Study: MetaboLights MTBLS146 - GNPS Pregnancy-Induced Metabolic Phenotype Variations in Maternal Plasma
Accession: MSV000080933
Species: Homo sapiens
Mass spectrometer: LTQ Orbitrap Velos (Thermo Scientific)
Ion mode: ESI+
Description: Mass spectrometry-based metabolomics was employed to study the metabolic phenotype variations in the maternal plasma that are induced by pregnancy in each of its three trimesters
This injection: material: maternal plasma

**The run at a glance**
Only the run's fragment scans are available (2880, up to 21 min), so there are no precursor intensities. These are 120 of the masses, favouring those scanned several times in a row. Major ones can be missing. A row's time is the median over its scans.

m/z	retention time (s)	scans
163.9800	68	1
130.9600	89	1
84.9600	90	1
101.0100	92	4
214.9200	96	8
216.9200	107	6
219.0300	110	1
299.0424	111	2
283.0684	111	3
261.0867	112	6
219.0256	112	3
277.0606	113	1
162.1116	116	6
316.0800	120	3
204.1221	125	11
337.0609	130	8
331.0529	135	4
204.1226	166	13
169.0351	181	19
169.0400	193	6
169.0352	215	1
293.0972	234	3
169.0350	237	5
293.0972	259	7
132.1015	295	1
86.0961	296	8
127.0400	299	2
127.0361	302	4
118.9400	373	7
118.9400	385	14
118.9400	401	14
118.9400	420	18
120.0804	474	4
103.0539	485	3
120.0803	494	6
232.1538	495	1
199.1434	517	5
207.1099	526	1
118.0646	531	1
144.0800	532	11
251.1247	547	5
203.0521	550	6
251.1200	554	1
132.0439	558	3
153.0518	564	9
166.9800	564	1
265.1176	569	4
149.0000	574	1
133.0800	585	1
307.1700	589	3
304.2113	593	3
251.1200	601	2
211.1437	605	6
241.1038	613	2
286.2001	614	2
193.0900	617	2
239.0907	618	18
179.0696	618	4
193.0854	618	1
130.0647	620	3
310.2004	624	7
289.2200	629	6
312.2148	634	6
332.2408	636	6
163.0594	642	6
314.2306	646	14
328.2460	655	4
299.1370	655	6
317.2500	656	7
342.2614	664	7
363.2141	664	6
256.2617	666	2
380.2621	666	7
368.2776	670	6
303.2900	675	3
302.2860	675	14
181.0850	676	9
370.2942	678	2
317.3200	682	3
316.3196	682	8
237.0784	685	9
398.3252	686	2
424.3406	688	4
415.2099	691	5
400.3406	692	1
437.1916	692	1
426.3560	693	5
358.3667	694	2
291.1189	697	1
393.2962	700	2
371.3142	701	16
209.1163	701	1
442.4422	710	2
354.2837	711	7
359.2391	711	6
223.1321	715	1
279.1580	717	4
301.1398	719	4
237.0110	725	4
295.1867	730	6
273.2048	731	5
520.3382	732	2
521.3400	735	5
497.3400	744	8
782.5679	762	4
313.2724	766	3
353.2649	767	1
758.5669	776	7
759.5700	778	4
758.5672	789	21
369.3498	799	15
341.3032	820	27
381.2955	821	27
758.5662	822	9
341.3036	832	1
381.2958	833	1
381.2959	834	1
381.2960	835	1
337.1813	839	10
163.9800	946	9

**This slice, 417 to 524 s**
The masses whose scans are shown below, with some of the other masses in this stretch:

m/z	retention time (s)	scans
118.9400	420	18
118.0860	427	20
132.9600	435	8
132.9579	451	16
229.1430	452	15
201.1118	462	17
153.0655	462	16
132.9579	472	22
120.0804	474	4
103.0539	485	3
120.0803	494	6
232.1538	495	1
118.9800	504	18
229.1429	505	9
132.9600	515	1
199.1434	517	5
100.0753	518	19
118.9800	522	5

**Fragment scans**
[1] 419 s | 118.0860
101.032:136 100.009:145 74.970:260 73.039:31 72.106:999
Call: Best ion formula, uncertain: C5H12NO2+. Much of the strong signal is not assigned to this ion.

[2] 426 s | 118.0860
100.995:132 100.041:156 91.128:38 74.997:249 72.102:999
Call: Best ion formula, uncertain: C5H12NO2+. Much of the strong signal is not assigned to this ion.

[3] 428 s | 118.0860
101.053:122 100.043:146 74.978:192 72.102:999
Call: Best ion formula, uncertain: C5H12NO2+. Much of the strong signal is not assigned to this ion.

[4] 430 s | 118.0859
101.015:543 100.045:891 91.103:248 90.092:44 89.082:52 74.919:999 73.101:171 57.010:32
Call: Best ion formula, uncertain: C5H12NO2+. A better scan would help confirm this. Much of the strong signal is not assigned to this ion.

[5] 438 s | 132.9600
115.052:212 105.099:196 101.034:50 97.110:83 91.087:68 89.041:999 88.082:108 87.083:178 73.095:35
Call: Likely inorganic or metal-containing ion. A better scan would help confirm this.

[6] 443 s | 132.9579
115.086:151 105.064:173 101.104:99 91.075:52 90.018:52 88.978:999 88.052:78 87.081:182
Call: Likely inorganic or metal-containing ion. A better scan would help confirm this.

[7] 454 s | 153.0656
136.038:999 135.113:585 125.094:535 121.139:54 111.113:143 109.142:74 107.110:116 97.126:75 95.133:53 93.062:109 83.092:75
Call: Best ion formula, uncertain: C7H9N2O2+. A better scan would help confirm this. Much of the strong signal is not assigned to this ion.

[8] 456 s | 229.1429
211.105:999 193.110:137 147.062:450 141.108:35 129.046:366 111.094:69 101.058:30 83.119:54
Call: Composition C12H21O4+; not identified further. A better scan would help confirm this. Much of the strong signal is not assigned to this ion.

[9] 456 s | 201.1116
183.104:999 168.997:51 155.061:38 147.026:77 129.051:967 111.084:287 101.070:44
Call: Best ion formula, uncertain: C10H17O4+. A better scan would help confirm this. Much of the strong signal is not assigned to this ion.

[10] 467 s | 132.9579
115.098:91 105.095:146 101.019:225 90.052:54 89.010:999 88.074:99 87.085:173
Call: Likely inorganic or metal-containing ion. A better scan would help confirm this.

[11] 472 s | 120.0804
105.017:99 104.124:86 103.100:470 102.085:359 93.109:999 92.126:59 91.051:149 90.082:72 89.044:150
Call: Best ion formula, uncertain: C8H10N+. A better scan would help confirm this. Much of the strong signal is not assigned to this ion.

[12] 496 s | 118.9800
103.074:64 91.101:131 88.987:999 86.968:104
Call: Likely inorganic or metal-containing ion. A better scan would help confirm this.

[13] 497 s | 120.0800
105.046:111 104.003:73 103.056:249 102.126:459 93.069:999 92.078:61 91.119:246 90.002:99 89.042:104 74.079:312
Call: Best ion formula, uncertain: C8H10N+. A better scan would help confirm this.

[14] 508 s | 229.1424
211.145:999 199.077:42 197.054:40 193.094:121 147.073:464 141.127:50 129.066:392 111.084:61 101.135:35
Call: Best ion formula, uncertain: C12H21O4+. A better scan would help confirm this. Much of the strong signal is not assigned to this ion.

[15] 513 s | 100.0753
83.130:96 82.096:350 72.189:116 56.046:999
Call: Best ion formula, uncertain: C5H10NO+. Much of the strong signal is not assigned to this ion.

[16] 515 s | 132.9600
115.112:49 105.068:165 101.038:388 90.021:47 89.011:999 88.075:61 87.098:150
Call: Likely inorganic or metal-containing ion. A better scan would help confirm this.

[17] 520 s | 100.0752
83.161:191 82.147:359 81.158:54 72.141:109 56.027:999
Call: Composition C5H10NO+; not identified further. A better scan would help confirm this.

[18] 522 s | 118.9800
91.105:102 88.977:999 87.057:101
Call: Likely inorganic or metal-containing ion. A better scan would help confirm this.

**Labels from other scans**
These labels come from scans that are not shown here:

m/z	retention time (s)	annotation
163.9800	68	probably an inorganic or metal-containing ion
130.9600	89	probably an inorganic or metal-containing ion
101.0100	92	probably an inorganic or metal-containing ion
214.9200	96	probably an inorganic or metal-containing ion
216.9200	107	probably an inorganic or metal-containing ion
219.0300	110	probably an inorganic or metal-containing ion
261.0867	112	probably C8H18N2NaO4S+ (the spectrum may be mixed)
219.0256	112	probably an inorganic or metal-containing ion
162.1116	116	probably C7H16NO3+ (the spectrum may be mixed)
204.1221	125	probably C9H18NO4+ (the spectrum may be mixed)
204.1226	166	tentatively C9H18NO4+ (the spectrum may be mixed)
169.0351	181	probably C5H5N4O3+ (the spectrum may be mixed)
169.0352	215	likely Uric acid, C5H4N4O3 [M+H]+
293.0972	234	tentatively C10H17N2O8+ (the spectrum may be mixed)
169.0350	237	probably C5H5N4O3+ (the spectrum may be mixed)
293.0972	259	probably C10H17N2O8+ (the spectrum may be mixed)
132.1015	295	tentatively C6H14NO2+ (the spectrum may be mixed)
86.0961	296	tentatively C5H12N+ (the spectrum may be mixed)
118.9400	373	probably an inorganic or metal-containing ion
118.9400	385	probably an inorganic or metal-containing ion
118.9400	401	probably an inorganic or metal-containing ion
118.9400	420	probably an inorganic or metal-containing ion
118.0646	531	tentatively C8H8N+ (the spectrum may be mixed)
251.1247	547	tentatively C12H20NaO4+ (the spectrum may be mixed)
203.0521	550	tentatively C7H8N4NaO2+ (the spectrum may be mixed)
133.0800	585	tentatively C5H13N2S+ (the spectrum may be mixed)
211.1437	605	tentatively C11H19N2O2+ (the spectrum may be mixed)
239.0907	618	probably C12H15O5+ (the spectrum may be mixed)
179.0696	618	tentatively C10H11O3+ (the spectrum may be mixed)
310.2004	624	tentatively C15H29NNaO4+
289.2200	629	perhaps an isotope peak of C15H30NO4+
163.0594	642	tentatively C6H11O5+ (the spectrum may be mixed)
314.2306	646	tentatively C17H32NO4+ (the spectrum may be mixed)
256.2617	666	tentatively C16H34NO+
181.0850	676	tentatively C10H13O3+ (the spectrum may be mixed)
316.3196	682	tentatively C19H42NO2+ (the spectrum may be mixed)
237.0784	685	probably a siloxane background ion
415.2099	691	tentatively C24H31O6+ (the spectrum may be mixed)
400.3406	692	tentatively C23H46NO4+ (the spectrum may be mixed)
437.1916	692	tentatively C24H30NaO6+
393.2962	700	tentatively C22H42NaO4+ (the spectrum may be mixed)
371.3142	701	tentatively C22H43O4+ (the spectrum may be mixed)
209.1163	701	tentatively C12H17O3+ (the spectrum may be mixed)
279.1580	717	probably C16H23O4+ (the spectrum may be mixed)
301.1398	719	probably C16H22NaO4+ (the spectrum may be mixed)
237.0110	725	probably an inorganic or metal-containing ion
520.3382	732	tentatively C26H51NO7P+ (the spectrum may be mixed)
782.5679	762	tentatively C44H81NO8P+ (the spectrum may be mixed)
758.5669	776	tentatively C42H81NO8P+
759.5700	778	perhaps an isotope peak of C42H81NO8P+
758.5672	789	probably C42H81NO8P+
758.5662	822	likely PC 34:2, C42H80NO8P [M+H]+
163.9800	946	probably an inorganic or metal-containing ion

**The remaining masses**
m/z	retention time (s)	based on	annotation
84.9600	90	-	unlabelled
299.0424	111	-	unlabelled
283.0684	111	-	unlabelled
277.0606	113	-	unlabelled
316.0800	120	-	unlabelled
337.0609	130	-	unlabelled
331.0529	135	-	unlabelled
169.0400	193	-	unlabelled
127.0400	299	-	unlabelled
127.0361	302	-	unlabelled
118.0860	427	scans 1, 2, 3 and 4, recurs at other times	tentatively C5H12NO2+ (the spectrum may be mixed) (perhaps background, or a peak's tail)
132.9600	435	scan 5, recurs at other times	probably an inorganic or metal-containing ion (perhaps background, or a peak's tail)
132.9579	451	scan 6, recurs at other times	probably an inorganic or metal-containing ion (perhaps background, or a peak's tail)
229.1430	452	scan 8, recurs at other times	probably C12H21O4+ (the spectrum may be mixed) (perhaps background, or a peak's tail)
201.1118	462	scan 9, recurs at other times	tentatively C10H17O4+ (the spectrum may be mixed) (perhaps background, or a peak's tail)
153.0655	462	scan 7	tentatively C7H9N2O2+ (the spectrum may be mixed)
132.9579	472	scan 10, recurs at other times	probably an inorganic or metal-containing ion (perhaps background, or a peak's tail)
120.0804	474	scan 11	tentatively C8H10N+ (the spectrum may be mixed)
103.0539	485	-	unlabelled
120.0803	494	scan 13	tentatively C8H10N+
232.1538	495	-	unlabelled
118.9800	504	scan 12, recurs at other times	probably an inorganic or metal-containing ion (perhaps background, or a peak's tail)
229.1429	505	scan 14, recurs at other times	tentatively C12H21O4+ (the spectrum may be mixed) (perhaps background, or a peak's tail)
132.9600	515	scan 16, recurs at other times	probably an inorganic or metal-containing ion (perhaps background, or a peak's tail)
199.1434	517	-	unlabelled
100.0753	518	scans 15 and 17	tentatively C5H10NO+ (the spectrum may be mixed)
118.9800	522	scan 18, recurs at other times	probably an inorganic or metal-containing ion (perhaps background, or a peak's tail)
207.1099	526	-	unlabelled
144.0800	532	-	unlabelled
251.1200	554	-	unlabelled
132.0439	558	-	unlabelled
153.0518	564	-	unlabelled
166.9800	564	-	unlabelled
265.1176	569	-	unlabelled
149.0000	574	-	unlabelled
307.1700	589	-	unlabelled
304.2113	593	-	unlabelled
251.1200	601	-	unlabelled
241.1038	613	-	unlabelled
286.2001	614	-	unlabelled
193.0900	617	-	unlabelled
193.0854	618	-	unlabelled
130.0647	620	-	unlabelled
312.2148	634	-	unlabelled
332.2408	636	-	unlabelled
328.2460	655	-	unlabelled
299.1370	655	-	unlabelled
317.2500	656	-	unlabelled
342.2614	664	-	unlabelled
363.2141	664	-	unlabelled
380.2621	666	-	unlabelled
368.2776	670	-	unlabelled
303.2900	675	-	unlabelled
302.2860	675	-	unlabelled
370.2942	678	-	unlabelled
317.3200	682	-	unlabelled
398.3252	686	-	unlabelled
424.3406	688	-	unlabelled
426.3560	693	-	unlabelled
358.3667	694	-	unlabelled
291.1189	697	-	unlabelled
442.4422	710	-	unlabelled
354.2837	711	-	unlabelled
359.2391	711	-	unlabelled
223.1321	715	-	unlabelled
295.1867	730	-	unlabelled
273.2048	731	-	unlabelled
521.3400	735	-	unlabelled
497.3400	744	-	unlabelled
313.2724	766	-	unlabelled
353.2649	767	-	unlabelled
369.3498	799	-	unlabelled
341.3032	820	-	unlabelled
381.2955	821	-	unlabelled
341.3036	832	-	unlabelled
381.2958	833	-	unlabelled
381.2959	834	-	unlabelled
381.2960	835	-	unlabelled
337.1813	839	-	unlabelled